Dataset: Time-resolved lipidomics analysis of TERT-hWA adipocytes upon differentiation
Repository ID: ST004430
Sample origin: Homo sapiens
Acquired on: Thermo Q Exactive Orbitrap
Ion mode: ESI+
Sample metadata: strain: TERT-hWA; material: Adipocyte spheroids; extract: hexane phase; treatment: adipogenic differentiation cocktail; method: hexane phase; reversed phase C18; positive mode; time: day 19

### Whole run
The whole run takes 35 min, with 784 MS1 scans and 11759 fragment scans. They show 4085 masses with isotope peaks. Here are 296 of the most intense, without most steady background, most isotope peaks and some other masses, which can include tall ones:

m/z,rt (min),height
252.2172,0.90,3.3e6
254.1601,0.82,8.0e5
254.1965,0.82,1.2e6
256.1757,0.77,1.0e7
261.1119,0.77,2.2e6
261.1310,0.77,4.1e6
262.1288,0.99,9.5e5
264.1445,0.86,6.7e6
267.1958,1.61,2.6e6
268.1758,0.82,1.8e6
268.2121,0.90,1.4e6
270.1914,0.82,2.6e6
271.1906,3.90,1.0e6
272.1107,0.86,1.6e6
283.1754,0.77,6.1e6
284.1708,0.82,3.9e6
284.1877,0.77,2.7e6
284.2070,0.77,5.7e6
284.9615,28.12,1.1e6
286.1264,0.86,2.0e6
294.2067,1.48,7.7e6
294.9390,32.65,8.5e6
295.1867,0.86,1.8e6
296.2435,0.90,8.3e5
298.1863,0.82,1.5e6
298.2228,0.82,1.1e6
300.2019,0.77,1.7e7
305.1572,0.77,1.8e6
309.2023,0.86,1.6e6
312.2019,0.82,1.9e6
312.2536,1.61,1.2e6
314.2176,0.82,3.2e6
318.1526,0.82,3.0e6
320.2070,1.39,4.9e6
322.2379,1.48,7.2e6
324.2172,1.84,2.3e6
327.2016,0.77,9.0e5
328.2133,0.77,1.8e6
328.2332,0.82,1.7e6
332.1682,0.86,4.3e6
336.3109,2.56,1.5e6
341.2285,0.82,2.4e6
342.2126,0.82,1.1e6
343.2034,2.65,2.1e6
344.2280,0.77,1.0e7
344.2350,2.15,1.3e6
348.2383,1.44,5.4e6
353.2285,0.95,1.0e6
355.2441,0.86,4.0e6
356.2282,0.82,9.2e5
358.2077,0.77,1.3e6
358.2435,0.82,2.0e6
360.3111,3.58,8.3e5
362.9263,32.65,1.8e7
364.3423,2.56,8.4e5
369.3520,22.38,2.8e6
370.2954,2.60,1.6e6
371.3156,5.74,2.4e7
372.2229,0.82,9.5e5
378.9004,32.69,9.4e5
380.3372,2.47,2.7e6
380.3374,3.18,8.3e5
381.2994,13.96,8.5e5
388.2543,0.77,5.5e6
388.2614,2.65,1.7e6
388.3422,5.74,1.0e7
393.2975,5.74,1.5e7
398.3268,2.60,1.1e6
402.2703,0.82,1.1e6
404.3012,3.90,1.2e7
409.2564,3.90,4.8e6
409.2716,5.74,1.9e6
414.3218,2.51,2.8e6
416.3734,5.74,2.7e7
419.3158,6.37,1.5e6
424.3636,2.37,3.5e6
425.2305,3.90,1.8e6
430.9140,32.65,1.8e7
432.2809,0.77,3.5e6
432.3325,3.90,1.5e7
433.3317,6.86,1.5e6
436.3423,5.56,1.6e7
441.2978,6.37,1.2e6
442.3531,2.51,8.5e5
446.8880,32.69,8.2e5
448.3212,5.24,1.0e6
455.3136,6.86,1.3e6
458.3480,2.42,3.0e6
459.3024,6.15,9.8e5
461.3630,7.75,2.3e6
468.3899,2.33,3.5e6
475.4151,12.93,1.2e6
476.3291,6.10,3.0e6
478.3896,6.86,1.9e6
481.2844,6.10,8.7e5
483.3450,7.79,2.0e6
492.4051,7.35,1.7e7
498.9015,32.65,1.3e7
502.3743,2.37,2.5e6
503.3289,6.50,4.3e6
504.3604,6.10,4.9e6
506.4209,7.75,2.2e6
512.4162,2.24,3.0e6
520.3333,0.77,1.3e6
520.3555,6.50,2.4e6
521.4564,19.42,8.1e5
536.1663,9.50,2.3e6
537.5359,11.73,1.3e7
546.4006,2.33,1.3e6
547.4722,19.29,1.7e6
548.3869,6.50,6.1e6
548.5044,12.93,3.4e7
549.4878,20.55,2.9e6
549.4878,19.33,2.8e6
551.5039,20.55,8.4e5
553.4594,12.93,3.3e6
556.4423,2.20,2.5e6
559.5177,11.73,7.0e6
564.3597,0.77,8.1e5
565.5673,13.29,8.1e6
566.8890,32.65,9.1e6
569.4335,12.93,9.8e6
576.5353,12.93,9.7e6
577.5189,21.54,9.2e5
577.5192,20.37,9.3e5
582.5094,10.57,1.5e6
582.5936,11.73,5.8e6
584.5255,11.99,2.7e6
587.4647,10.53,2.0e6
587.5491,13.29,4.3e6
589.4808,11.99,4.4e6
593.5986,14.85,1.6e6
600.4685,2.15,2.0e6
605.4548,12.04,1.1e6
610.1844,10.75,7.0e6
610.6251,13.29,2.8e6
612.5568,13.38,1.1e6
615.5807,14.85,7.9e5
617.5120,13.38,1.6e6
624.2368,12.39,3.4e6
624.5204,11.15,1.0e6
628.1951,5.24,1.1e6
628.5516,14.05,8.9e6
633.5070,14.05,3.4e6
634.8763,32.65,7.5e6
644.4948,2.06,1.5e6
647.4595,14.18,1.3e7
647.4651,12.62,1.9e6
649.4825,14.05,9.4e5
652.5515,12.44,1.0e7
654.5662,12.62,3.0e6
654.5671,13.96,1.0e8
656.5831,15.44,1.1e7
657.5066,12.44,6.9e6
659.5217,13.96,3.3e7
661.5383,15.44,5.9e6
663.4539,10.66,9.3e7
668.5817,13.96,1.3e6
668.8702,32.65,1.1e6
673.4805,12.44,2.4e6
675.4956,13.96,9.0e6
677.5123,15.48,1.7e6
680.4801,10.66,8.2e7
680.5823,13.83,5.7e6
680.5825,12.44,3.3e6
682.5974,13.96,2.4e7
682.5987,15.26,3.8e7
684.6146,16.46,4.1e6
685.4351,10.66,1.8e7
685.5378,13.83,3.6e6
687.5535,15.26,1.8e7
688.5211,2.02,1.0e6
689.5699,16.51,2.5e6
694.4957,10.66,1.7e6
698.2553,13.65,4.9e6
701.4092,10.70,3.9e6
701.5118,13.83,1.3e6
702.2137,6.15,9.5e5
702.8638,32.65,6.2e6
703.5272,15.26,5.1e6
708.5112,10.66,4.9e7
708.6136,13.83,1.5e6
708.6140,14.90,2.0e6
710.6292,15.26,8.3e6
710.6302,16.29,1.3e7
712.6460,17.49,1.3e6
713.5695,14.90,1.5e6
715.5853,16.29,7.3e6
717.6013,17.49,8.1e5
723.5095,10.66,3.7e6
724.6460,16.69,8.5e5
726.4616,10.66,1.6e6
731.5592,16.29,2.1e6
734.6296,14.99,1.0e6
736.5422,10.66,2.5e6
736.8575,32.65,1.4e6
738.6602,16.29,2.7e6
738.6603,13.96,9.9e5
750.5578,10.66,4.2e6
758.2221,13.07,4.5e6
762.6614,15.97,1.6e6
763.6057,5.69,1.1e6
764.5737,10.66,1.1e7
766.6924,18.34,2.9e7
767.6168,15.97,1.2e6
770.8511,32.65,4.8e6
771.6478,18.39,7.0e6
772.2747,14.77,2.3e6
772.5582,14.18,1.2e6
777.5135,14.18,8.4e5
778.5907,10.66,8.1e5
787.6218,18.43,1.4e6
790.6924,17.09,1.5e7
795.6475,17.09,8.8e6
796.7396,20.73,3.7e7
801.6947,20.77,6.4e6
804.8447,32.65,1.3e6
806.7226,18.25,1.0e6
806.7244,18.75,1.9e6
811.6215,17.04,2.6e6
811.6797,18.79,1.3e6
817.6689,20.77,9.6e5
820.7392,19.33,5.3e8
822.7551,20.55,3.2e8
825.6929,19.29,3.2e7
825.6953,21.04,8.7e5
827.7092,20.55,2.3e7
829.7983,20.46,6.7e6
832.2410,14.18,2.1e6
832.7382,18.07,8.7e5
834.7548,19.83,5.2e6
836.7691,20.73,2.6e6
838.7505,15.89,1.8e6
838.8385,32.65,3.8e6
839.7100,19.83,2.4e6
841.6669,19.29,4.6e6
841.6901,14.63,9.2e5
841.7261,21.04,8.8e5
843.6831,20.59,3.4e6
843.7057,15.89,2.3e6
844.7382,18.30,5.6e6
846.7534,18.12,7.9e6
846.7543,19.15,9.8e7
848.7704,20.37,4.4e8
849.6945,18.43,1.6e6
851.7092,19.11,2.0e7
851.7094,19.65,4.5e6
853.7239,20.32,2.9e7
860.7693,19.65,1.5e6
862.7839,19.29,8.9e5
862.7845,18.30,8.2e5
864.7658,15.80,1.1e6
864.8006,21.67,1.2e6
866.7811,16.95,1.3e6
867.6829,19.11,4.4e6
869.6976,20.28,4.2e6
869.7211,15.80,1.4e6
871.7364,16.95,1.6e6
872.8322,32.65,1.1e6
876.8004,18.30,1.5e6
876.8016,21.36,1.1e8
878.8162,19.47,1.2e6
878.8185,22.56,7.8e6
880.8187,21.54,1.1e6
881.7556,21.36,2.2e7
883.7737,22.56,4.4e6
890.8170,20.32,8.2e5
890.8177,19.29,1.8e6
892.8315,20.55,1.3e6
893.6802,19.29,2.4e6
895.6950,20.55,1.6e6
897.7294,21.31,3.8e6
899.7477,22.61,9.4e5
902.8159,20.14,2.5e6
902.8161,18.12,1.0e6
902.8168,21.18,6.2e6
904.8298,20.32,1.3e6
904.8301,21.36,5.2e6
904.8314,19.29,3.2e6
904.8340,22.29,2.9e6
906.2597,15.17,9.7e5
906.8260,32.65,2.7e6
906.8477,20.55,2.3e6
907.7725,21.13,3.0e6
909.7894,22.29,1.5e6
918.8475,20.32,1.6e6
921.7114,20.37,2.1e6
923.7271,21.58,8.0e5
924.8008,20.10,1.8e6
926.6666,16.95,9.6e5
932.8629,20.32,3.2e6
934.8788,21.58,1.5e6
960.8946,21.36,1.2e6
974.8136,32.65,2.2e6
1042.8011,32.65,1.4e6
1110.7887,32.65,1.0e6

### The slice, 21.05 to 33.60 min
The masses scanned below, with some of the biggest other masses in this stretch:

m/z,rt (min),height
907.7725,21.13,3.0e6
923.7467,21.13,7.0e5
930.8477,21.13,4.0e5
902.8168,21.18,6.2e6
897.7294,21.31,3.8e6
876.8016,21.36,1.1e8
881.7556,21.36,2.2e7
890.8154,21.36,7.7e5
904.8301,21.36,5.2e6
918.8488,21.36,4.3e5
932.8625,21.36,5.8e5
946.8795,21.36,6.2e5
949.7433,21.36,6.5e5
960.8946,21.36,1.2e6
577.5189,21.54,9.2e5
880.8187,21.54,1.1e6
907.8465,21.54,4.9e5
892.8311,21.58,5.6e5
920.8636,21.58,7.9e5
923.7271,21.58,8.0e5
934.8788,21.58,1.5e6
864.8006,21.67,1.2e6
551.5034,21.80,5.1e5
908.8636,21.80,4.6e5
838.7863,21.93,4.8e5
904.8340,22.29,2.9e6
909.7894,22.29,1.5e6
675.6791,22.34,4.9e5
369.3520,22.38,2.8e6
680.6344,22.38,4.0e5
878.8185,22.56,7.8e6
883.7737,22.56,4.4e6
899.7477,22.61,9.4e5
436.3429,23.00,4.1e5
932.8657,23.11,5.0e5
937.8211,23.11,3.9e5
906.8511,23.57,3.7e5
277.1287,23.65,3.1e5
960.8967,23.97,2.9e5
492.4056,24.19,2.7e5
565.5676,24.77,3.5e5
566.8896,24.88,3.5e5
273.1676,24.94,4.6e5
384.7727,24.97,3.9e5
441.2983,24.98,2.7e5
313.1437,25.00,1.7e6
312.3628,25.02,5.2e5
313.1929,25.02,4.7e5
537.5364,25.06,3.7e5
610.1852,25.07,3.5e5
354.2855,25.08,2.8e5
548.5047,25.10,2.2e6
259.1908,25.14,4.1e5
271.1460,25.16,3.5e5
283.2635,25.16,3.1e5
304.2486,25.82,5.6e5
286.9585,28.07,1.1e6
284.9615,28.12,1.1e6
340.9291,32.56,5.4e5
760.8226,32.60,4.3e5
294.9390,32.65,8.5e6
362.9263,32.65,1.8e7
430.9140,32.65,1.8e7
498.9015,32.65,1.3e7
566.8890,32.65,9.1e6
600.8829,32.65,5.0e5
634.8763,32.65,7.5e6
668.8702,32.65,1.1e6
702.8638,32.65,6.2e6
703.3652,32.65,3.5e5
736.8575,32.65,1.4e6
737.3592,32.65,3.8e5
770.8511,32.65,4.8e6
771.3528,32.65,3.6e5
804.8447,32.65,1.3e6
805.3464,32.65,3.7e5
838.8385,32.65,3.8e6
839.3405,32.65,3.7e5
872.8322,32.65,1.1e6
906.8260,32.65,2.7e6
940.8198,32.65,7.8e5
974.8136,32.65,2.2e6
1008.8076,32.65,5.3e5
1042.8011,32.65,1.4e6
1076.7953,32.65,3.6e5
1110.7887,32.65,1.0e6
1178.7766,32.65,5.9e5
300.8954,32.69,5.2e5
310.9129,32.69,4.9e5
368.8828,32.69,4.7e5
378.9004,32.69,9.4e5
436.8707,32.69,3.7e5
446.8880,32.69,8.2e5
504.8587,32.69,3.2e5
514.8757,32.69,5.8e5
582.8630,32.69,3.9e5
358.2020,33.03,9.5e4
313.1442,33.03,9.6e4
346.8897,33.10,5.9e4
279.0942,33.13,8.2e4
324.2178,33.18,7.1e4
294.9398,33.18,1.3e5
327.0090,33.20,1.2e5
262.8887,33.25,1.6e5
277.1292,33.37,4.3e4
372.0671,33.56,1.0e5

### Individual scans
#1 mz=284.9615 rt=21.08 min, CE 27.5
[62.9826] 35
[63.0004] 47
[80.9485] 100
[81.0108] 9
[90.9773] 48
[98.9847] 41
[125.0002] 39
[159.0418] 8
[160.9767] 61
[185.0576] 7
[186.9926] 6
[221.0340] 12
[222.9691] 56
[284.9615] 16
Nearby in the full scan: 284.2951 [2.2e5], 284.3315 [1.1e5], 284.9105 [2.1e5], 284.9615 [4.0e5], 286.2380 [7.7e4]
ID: Tris(2-chloroethyl) phosphate, O=P(OCCCl)(OCCCl)OCCCl; C6H12Cl3O4P, [M+H]+. No standard was run. The spectrum may be mixed.

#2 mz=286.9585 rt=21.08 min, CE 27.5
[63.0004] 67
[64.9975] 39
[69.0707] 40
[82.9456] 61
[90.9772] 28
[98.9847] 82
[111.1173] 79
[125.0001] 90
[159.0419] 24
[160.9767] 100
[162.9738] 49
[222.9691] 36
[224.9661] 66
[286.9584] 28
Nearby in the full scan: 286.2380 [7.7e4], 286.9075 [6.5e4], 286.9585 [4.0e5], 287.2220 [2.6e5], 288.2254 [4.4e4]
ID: Ion formula C6H13Cl3O4P+; adduct and structure open. The selected precursor is its M+2 isotope peak. The spectrum may be mixed.

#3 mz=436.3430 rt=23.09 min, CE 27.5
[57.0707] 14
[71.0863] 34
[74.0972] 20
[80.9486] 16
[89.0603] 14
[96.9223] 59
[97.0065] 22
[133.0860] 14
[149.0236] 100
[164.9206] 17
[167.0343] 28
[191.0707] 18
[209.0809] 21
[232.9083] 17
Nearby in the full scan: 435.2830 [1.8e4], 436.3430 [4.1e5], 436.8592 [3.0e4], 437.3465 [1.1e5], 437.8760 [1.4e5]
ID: Ion formula C26H46NO4+; adduct and structure open. Likely class: Benzene and substituted derivatives.
Peaks: 209.0809 = C11H13O4+ | 191.0707 = C11H11O3+ | 167.0343 = C8H7O4+ | 149.0236 = C8H5O3+ | 71.0863 = C5H11+ | 57.0707 = C4H9+

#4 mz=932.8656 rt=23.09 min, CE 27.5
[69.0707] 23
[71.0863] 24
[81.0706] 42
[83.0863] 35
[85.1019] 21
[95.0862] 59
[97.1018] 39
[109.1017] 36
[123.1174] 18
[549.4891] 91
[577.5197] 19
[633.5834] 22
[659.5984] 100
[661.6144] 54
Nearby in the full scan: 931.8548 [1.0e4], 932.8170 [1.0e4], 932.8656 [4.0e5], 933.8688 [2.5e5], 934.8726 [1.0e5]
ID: Lipid: TG 56:2 (C59H110O6, [M+NH4]+). Sum composition; the individual chains are not resolved.
Peaks: 661.6144 = C43H81O4+ | 659.5984 = C43H79O4+ | 633.5834 = C41H77O4+ | 577.5197 = C37H69O4+ | 549.4891 = C35H65O4+ | 123.1174 = C9H15+ | 109.1017 = C8H13+ | 97.1018 = C7H13+ | 95.0862 = C7H11+ | 85.1019 = C6H13+ | 83.0863 = C6H11+ | 81.0706 = C6H9+ | 71.0863 = C5H11+ | 69.0707 = C5H9+

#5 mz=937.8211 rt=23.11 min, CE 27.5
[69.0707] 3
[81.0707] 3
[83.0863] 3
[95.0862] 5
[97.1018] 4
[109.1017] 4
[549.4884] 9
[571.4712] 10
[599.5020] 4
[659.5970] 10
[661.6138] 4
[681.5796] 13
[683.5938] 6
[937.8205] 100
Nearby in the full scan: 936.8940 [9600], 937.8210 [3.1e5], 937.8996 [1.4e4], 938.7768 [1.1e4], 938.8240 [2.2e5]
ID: Appears at about the same time as scan 4, and the two masses fit one molecule, C59H110O6, as [M+NH4]+ there and [M+Na]+ here. So this ion is probably C59H110NaO6+.
Peaks: 937.8205 = precursor | 681.5796 = C43H78NaO4+ | 659.5970 = C41H80NaO4+ | 599.5020 = C37H68NaO4+ | 571.4712 = C35H64NaO4+ | 109.1017 = C8H13+ | 97.1018 = C7H13+ | 95.0862 = C7H11+ | 83.0863 = C6H11+ | 81.0707 = C6H9+ | 69.0707 = C5H9+

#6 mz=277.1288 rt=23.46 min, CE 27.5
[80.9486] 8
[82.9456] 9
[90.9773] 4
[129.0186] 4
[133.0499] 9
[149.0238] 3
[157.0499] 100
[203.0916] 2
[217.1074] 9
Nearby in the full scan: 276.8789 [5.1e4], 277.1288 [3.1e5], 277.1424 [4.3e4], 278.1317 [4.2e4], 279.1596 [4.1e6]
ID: [M+H]+ of Triethyl citrate (C12H20O7); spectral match. CCOC(=O)CC(O)(CC(=O)OCC)C(=O)OCC. Compound class: Organic acids and derivatives > Carboxylic acids and derivatives.
Peaks: 203.0916 = C9H15O5+ | 157.0499 = C7H9O4+ | 133.0499 = C5H9O4+ | 129.0186 = C5H5O4+

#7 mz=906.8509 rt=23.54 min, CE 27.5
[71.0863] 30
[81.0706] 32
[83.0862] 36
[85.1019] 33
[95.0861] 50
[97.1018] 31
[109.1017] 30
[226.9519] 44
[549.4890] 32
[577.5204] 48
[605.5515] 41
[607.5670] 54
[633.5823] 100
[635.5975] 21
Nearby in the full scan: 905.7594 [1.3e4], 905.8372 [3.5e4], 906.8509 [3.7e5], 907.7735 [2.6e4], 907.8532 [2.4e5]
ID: [M+NH4]+ of TG 54:1, C57H108O6 (rule-based lipid annotation). Only the total of carbons and double bonds is known.
Peaks: 635.5975 = C41H79O4+ | 633.5823 = C41H77O4+ | 607.5670 = C39H75O4+ | 605.5515 = C39H73O4+ | 577.5204 = C37H69O4+ | 549.4890 = C35H65O4+ | 109.1017 = C8H13+ | 97.1018 = C7H13+ | 95.0861 = C7H11+ | 85.1019 = C6H13+ | 83.0862 = C6H11+ | 81.0706 = C6H9+ | 71.0863 = C5H11+

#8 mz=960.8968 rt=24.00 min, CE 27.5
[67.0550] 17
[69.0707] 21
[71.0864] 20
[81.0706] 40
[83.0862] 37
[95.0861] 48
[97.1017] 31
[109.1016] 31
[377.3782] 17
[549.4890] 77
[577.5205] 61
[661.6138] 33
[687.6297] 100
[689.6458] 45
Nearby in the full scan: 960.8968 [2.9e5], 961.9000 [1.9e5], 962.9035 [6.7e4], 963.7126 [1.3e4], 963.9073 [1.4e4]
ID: Lipid: TG 58:2 (C61H114O6, [M+NH4]+). Only the total of carbons and double bonds is known.
Peaks: 689.6458 = C45H85O4+ | 687.6297 = C45H83O4+ | 661.6138 = C43H81O4+ | 577.5205 = C37H69O4+ | 549.4890 = C35H65O4+ | 377.3782 = C26H49O+ | 109.1016 = C8H13+ | 97.1017 = C7H13+ | 95.0861 = C7H11+ | 83.0862 = C6H11+ | 81.0706 = C6H9+ | 71.0864 = C5H11+ | 69.0707 = C5H9+ | 67.0550 = C5H7+

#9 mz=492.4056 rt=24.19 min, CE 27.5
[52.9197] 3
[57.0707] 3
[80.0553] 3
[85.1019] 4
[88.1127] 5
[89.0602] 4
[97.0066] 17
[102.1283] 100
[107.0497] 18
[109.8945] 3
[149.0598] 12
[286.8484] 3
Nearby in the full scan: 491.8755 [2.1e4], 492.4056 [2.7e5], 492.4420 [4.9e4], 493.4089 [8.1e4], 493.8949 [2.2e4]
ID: Best ion formula, uncertain: C30H54NO4+.
Peaks: 149.0598 = C9H9O2+ | 107.0497 = C7H7O+ | 85.1019 = C6H13+

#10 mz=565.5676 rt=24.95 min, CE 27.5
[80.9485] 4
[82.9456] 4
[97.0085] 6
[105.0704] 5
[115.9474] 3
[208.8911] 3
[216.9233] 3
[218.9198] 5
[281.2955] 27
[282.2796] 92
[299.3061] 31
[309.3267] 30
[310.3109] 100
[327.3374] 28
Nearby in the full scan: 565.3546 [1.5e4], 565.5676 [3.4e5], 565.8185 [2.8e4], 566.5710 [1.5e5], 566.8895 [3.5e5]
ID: [M+H]+ of C36H72N2O2; probably N-[2-(hexadecanoylamino)ethyl]octadecanamide, CCCCCCCCCCCCCCCCCC(=O)NCCNC(=O)CCCCCCCCCCCCCCC or a near isomer.
Peaks: 327.3374 = C20H43N2O+ | 310.3109 = C20H40NO+ | 309.3267 = C20H41N2+ | 299.3061 = C18H39N2O+ | 282.2796 = C18H36NO+ | 281.2955 = C18H37N2+ | 105.0704 = C8H9+

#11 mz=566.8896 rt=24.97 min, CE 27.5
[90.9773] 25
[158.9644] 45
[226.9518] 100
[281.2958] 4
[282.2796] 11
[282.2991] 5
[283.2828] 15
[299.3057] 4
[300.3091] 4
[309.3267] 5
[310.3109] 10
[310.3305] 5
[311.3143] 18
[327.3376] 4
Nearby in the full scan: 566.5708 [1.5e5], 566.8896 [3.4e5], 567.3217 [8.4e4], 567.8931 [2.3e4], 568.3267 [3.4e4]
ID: Likely salt cluster ion.

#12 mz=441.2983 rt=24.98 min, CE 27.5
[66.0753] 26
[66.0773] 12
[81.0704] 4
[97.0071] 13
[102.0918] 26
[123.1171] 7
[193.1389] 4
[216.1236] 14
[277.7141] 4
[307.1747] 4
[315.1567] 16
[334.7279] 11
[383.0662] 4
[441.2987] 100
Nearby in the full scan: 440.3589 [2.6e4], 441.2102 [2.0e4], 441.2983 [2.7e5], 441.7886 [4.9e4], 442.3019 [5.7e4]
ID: Best ion formula, uncertain: C26H42NaO4+. A better scan would help confirm this.

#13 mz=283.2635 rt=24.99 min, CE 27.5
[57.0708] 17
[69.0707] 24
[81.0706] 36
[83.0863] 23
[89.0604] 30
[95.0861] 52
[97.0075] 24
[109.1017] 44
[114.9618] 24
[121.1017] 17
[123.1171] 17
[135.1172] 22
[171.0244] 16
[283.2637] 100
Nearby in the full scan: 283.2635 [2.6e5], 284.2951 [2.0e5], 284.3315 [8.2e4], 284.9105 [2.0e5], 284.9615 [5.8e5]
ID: C18H35O2+; most likely C18H34O2 as [M+H]+. No structure assigned.
Peaks: 283.2637 = precursor | 135.1172 = C10H15+ | 123.1171 = C9H15+ | 121.1017 = C9H13+ | 109.1017 = C8H13+ | 95.0861 = C7H11+ | 83.0863 = C6H11+ | 81.0706 = C6H9+ | 69.0707 = C5H9+ | 57.0708 = C4H9+

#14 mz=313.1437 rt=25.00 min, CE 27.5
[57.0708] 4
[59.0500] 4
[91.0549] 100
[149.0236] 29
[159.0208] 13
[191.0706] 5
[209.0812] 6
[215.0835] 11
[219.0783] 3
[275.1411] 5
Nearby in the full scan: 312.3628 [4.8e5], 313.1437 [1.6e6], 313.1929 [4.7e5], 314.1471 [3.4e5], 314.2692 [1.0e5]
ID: [M+H]+ of C19H20O4; probably Benzyl butyl phthalate, CCCCOC(=O)c1ccccc1C(=O)OCc1ccccc1 or a near isomer. Likely class: Benzene and substituted derivatives.
Peaks: 209.0812 = C11H13O4+ | 191.0706 = C11H11O3+ | 149.0236 = C8H5O3+ | 91.0549 = C7H7+ | 57.0708 = C4H9+

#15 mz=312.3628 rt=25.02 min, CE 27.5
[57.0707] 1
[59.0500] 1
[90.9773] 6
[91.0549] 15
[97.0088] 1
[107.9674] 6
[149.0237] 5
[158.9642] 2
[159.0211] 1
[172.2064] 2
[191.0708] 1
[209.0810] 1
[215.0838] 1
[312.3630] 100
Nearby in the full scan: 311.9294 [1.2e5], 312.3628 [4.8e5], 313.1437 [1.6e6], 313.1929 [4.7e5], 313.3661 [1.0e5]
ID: Fragments with one fitting formula: 172.2064 C11H26N+, 91.0549 C7H7+. Commonly read as 91.0549 (benzyl or tropylium), though other structures fit. Formula: undetermined. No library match.

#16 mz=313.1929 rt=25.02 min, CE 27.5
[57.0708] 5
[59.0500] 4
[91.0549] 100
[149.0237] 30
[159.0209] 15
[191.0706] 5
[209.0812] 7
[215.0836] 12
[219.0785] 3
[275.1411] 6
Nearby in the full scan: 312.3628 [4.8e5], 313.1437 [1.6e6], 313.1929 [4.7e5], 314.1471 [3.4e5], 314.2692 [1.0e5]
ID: Fragments with one fitting formula: 91.0549 C7H7+. Commonly read as 91.0549 (benzyl or tropylium), though other structures fit. Tentative formulas, best first: C17H30O3P+, score 0.40. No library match. The spectrum may be mixed.

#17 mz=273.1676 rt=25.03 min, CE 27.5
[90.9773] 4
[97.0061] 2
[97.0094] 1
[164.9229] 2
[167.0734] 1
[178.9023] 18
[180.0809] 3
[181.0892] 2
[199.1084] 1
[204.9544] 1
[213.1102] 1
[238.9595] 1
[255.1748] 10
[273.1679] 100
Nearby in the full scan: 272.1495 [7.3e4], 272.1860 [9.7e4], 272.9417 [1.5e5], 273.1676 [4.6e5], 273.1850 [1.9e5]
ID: Ion formula C12H26NaO5+; adduct and structure open. This ion alone may not settle the call. The spectrum may be mixed.

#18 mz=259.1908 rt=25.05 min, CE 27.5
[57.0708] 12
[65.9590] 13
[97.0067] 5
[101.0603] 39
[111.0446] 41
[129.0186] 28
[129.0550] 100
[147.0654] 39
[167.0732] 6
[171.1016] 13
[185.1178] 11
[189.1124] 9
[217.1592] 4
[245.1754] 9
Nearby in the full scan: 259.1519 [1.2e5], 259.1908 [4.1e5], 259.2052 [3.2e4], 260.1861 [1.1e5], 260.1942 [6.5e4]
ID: C14H27O4+; most likely C14H26O4 as [M+H]+. No structure assigned. Likely class: Fatty Acyls.
Peaks: 245.1754 = C13H25O4+ | 189.1124 = C9H17O4+ | 185.1178 = C10H17O3+ | 171.1016 = C9H15O3+ | 147.0654 = C6H11O4+ | 129.0550 = C6H9O3+ | 111.0446 = C6H7O2+ | 101.0603 = C5H9O2+ | 57.0708 = C4H9+

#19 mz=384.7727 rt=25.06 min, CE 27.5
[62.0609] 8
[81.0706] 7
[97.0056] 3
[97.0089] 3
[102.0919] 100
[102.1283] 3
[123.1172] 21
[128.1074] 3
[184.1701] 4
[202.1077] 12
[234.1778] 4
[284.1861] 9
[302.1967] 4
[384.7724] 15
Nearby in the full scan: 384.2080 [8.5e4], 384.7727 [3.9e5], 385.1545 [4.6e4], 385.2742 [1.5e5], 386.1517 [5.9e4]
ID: Fragments with one fitting formula: 123.1172 C9H15+, 102.0919 C5H12NO+, 81.0706 C6H9+. Formula: undetermined. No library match.

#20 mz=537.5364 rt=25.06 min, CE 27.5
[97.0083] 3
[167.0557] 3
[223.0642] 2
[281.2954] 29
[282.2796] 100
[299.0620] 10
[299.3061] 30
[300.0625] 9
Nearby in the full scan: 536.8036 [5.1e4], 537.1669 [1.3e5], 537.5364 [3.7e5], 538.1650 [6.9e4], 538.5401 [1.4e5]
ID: [M+H]+ of C34H68N2O2; probably N-[2-(hexadecanoylamino)ethyl]hexadecanamide, CCCCCCCCCCCCCCCC(=O)NCCNC(=O)CCCCCCCCCCCCCCC or a near isomer. Likely class: Fatty Acyls.
Peaks: 299.3061 = C18H39N2O+ | 282.2796 = C18H36NO+ | 281.2954 = C18H37N2+

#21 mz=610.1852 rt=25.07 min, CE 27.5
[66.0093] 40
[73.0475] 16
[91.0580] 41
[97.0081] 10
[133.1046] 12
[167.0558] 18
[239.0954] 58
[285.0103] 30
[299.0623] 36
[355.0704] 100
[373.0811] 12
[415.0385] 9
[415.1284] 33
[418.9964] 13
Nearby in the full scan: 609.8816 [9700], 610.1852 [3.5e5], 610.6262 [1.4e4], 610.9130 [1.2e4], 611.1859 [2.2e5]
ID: Likely siloxane background ion.

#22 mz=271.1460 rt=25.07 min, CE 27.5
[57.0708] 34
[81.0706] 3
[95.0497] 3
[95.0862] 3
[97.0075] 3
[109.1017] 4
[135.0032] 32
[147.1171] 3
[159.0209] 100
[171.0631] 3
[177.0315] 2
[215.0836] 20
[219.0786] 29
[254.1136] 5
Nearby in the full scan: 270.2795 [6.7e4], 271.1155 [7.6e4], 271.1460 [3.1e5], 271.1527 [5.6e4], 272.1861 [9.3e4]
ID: C14H24O3P+; most likely C14H23O3P as [M+H]+. No structure assigned. Likely class: Benzene and substituted derivatives. A better scan would help confirm this. The spectrum may be mixed.
Chance of each structure for C14H23O3P [M+H]+: (2,4-ditert-butylphenyl) dihydrogen phosphite, CC(C)(C)c1ccc(OP(O)O)c(C(C)(C)C)c1 29% | none of these 71%
Peaks: 215.0836 = C10H16O3P+ | 159.0209 = C6H8O3P+ | 57.0708 = C4H9+

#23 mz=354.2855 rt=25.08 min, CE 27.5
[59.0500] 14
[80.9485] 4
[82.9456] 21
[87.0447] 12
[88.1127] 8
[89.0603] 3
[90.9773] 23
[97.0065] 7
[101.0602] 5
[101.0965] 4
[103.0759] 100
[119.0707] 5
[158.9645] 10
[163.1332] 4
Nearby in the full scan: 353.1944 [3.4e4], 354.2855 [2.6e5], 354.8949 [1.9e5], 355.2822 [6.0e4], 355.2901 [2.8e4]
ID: [M+NH4]+ of C17H36O6; best candidate, uncertain: CCCCOCCOCCOCOCCOCCOCCCC.
Chance of each structure for C17H36O6 [M+NH4]+: CCCCOCCOCCOCOCCOCCOCCCC 61% | none of these 39%
Peaks: 163.1332 = C8H19O3+ | 119.0707 = C5H11O3+ | 103.0759 = C5H11O2+ | 101.0965 = C6H13O+ | 101.0602 = C5H9O2+ | 87.0447 = C4H7O2+ | 59.0500 = C3H7O+

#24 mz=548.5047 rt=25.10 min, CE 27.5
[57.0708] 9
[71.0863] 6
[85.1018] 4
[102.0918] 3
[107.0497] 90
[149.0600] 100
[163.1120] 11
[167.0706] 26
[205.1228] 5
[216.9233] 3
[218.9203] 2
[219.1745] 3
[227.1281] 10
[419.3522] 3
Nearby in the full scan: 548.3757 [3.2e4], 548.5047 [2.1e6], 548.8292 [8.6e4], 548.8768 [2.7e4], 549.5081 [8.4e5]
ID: [M+NH4]+ of C35H62O3; probably Irganox 1076, CCCCCCCCCCCCCCCCCCOC(=O)CCc1cc(C(C)(C)C)c(O)c(C(C)(C)C)c1 or a near isomer. Likely class: Fatty Acyls.
Peaks: 205.1228 = C13H17O2+ | 167.0706 = C9H11O3+ | 163.1120 = C11H15O+ | 149.0600 = C9H9O2+ | 107.0497 = C7H7O+ | 85.1018 = C6H13+ | 71.0863 = C5H11+ | 57.0708 = C4H9+

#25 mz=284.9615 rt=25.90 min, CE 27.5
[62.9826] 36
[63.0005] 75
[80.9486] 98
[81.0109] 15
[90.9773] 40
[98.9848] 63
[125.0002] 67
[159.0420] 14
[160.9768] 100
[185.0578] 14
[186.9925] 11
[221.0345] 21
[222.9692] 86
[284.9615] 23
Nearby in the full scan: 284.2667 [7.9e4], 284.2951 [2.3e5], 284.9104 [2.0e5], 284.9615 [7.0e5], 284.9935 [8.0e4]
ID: Tris(2-chloroethyl) phosphate, O=P(OCCCl)(OCCCl)OCCCl; C6H12Cl3O4P, [M+H]+. No standard was run. Likely class: Organic phosphoric acids and derivatives.
Chance of each structure for C6H12Cl3O4P [M+H]+: Tris(2-chloroethyl) phosphate, O=P(OCCCl)(OCCCl)OCCCl 99% | none of these 1%

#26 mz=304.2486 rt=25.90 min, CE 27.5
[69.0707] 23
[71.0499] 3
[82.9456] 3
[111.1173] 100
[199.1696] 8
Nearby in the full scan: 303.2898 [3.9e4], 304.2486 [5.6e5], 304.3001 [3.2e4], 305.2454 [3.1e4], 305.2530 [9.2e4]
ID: Ion formula C16H34NO4+; adduct and structure open. Likely class: Carboxylic acids and derivatives.
Peaks: 199.1696 = C12H23O2+ | 111.1173 = C8H15+ | 69.0707 = C5H9+

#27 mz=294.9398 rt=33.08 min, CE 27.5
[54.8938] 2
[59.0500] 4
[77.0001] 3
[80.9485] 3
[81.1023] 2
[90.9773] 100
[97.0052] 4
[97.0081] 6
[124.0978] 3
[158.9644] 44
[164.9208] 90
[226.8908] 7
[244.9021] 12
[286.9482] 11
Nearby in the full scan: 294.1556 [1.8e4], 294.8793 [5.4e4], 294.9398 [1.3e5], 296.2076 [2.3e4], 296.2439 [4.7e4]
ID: Likely salt cluster ion. A better scan would help confirm this.

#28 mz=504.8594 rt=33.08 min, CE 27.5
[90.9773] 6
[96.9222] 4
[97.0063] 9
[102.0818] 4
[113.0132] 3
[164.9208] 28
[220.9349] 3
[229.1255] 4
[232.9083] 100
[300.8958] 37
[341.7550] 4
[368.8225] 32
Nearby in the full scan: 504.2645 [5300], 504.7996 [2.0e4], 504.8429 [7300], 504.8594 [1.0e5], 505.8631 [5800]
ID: Likely inorganic or metal-containing ion.

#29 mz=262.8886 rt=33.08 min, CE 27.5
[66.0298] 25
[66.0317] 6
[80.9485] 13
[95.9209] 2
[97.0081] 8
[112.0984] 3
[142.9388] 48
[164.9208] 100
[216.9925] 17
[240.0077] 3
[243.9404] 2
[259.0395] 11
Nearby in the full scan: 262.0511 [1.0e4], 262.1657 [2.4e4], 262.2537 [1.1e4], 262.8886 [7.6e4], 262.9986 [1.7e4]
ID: Likely inorganic or metal-containing ion.

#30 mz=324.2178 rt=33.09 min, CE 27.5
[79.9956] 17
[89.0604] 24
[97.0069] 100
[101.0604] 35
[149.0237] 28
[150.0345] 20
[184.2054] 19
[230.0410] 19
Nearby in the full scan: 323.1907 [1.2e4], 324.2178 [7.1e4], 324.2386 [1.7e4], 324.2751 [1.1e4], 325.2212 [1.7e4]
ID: Ion formula C18H30NO4+; adduct and structure open. A better scan would help confirm this. Some main peaks are unassigned, so the spectrum may be mixed.

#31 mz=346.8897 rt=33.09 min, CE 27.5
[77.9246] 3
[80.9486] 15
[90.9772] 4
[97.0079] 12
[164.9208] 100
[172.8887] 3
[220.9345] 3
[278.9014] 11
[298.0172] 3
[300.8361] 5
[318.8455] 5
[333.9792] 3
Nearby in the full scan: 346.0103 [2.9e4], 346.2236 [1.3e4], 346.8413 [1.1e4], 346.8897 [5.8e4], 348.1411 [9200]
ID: Likely inorganic or metal-containing ion.

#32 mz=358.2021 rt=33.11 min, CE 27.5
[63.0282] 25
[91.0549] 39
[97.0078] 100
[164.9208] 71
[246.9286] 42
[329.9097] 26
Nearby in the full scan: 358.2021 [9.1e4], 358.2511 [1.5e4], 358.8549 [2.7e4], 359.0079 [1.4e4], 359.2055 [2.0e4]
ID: Best ion formula, uncertain: C21H28NO4+. A better scan would help confirm this. Some main peaks are unassigned, so the spectrum may be mixed.

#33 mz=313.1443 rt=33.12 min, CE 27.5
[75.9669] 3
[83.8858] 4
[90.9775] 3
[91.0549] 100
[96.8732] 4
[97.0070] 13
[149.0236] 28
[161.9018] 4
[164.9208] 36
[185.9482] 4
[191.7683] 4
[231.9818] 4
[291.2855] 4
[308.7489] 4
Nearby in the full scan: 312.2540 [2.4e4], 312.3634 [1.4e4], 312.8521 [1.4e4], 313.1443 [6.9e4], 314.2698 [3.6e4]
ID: [M+H]+ of C19H20O4; probably Benzyl butyl phthalate, CCCCOC(=O)c1ccccc1C(=O)OCc1ccccc1 or a near isomer. Likely class: Benzene and substituted derivatives. A better scan would help confirm this.
Peaks: 149.0236 = C8H5O3+ | 91.0549 = C7H7+

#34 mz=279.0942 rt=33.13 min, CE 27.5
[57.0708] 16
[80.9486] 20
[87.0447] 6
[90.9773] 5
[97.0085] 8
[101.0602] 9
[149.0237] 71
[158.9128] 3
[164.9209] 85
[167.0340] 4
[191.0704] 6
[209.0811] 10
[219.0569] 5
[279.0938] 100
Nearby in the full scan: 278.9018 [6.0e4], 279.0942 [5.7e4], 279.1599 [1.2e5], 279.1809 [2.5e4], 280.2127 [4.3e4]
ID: Best ion formula, uncertain: C18H16OP+. Some main peaks are unassigned, so the spectrum may be mixed. The spectrum may be mixed.

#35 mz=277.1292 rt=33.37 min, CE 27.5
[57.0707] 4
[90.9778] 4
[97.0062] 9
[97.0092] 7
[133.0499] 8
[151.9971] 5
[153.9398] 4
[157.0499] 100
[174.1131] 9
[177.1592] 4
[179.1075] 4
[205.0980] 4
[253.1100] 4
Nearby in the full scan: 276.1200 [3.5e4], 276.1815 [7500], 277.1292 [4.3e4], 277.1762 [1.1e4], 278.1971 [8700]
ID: [M+H]+ of C12H20O7, probably Triethyl citrate, CCOC(=O)CC(O)(CC(=O)OCC)C(=O)OCC. Likely class: Carboxylic acids and derivatives. A better scan would help confirm this.
Chance of each structure for C12H20O7 [M+H]+: Triethyl citrate, CCOC(=O)CC(O)(CC(=O)OCC)C(=O)OCC 82% | none of these 18%
Peaks: 179.1075 = C11H15O2+ | 157.0499 = C7H9O4+ | 133.0499 = C5H9O4+

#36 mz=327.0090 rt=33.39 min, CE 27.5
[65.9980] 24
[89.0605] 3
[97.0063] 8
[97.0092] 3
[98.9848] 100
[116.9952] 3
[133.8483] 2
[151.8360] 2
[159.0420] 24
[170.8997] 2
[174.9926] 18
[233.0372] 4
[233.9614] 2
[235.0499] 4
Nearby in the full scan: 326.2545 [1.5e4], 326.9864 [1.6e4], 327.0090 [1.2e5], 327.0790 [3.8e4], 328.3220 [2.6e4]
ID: Best ion formula, uncertain: C9H19Cl3O4P+.

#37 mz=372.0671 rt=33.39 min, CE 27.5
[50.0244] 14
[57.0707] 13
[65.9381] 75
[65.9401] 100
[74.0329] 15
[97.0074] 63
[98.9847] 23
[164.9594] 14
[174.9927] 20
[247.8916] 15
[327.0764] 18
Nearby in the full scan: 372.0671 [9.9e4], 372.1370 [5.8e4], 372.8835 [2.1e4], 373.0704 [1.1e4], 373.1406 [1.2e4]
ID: Likely inorganic or metal-containing ion. A better scan would help confirm this.

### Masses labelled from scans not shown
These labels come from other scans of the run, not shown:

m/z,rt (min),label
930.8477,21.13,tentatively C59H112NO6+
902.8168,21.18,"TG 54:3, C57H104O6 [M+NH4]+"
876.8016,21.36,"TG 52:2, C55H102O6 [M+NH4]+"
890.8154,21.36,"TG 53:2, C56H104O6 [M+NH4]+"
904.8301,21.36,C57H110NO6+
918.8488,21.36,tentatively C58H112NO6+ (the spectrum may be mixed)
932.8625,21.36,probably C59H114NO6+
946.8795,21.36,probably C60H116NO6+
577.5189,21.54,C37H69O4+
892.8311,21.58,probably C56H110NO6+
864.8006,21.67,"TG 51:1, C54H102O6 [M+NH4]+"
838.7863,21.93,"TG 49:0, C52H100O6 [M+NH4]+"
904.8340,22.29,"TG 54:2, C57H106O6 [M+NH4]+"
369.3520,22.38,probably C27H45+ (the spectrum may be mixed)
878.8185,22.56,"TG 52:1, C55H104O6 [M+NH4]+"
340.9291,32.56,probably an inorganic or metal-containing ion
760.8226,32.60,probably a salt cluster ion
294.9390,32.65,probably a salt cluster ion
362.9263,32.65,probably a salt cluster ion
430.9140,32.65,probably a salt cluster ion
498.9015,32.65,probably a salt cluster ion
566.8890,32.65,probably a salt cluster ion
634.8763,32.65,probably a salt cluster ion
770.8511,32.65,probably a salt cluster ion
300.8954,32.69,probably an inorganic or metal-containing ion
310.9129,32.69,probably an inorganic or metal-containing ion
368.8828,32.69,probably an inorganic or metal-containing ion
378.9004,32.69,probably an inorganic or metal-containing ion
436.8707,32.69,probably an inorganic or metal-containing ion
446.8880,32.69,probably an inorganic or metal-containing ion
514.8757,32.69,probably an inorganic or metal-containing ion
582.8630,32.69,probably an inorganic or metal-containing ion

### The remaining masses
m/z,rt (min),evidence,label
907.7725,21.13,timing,probably [M+Na]+ of the molecule that gives 902.8168 (TG 54:3)
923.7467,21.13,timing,probably [M+K]+ of the molecule that gives 902.8168 (TG 54:3)
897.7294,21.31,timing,probably [M+K]+ of the molecule that gives 876.8016 (TG 52:2)
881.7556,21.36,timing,probably [M+Na]+ of the molecule that gives 876.8016 (TG 52:2)
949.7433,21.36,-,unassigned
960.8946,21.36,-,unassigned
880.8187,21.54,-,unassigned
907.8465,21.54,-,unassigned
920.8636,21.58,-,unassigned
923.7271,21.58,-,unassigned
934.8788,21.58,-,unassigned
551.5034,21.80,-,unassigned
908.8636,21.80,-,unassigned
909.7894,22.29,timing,probably [M+Na]+ of the molecule that gives 904.8340 (TG 54:2)
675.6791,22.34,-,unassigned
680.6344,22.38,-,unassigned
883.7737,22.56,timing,probably [M+Na]+ of the molecule that gives 878.8185 (TG 52:1)
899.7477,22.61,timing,probably [M+K]+ of the molecule that gives 878.8185 (TG 52:1)
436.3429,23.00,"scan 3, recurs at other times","C26H46NO4+ (perhaps background, or a peak's tail)"
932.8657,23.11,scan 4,"TG 56:2, C59H110O6 [M+NH4]+"
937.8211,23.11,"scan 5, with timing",probably [M+Na]+ of the molecule that gives 932.8657 (TG 56:2)
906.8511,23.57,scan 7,"TG 54:1, C57H108O6 [M+NH4]+"
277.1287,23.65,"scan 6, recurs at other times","putatively Triethyl citrate, C12H20O7 [M+H]+, usually a lab contaminant (perhaps background, or a peak's tail)"
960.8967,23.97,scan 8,"TG 58:2, C61H114O6 [M+NH4]+"
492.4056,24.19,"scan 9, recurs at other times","tentatively C30H54NO4+ (perhaps background, or a peak's tail)"
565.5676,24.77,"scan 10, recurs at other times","likely N-[2-(hexadecanoylamino)ethyl]octadecanamide or an isomer, C36H72N2O2 [M+H]+, usually a lab contaminant (perhaps background, or a peak's tail)"
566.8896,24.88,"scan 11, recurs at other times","probably a salt cluster ion (perhaps background, or a peak's tail)"
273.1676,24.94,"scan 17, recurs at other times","probably C12H26NaO5+ (the spectrum may be mixed) (perhaps background, or a peak's tail)"
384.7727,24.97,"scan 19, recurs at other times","unassigned (perhaps background, or a peak's tail)"
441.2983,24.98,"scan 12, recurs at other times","tentatively C26H42NaO4+ (perhaps background, or a peak's tail)"
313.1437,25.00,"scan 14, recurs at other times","likely Benzyl butyl phthalate or an isomer, C19H20O4 [M+H]+, usually a lab contaminant (perhaps background, or a peak's tail)"
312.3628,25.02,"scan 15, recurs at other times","unassigned (perhaps background, or a peak's tail)"
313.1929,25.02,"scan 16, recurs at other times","unassigned (perhaps background, or a peak's tail)"
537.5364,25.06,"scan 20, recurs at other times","likely N-[2-(hexadecanoylamino)ethyl]hexadecanamide or an isomer, C34H68N2O2 [M+H]+, usually a lab contaminant (perhaps background, or a peak's tail)"
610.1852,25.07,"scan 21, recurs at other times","probably a siloxane background ion (perhaps background, or a peak's tail)"
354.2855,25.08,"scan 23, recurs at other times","tentatively CCCCOCCOCCOCOCCOCCOCCCC, C17H36O6 [M+NH4]+, usually a lab contaminant (perhaps background, or a peak's tail)"
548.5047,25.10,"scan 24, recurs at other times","likely Irganox 1076 or an isomer, C35H62O3 [M+NH4]+, usually a lab contaminant (perhaps background, or a peak's tail)"
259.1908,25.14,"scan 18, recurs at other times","probably C14H26O4 [M+H]+ (perhaps background, or a peak's tail)"
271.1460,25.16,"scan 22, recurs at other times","probably C14H23O3P [M+H]+ (the spectrum may be mixed) (perhaps background, or a peak's tail)"
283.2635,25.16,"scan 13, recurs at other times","probably C18H34O2 [M+H]+ (perhaps background, or a peak's tail)"
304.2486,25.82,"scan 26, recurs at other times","C16H34NO4+ (perhaps background, or a peak's tail)"
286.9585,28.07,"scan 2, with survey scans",probably an isotope peak of 284.9615
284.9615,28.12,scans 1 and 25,"likely Tris(2-chloroethyl) phosphate, C6H12Cl3O4P [M+H]+ (the spectrum may be mixed), usually a lab contaminant"
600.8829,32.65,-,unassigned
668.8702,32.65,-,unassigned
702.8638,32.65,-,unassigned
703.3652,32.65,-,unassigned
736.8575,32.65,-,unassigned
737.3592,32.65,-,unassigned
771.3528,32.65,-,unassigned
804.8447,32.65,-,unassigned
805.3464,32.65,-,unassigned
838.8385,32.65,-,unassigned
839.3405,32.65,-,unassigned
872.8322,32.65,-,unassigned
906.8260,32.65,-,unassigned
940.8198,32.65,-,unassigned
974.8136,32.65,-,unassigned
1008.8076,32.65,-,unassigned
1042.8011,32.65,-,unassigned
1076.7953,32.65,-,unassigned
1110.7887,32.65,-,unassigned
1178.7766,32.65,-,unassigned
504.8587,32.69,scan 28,probably an inorganic or metal-containing ion
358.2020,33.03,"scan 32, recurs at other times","tentatively C21H28NO4+ (the spectrum may be mixed) (perhaps background, or a peak's tail)"
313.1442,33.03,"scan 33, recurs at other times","likely Benzyl butyl phthalate or an isomer, C19H20O4 [M+H]+, usually a lab contaminant (perhaps background, or a peak's tail)"
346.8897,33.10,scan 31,probably an inorganic or metal-containing ion
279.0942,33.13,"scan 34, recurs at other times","tentatively C18H16OP+ (the spectrum may be mixed) (perhaps background, or a peak's tail)"
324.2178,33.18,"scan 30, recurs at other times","probably C18H30NO4+ (the spectrum may be mixed) (perhaps background, or a peak's tail)"
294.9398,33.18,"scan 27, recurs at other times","probably a salt cluster ion (perhaps background, or a peak's tail)"
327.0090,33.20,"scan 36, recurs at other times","tentatively C9H19Cl3O4P+ (perhaps background, or a peak's tail)"
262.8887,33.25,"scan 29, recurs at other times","probably an inorganic or metal-containing ion (perhaps background, or a peak's tail)"
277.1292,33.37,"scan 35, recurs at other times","likely Triethyl citrate, C12H20O7 [M+H]+, usually a lab contaminant (perhaps background, or a peak's tail)"
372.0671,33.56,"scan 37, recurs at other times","probably an inorganic or metal-containing ion (perhaps background, or a peak's tail)"

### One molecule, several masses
- At 21.18 min, 3 masses probably come from one molecule, TG 54:3 (C57H104O6): 902.8168 [M+NH4]+, 907.7725 [M+Na]+ and 923.7467 [M+K]+.
- At 21.36 min, 3 masses probably come from one molecule, TG 52:2 (C55H102O6): 876.8016 [M+NH4]+, 881.7556 [M+Na]+ and 897.7294 [M+K]+.
- At 22.29 min, 2 masses probably come from one molecule, TG 54:2 (C57H106O6): 904.8340 [M+NH4]+ and 909.7894 [M+Na]+.
- At 22.56 min, 3 masses probably come from one molecule, TG 52:1 (C55H104O6): 878.8185 [M+NH4]+, 883.7737 [M+Na]+ and 899.7477 [M+K]+.
- At 23.11 min, 2 masses probably come from one molecule, TG 56:2 (C59H110O6): 932.8657 [M+NH4]+ and 937.8211 [M+Na]+.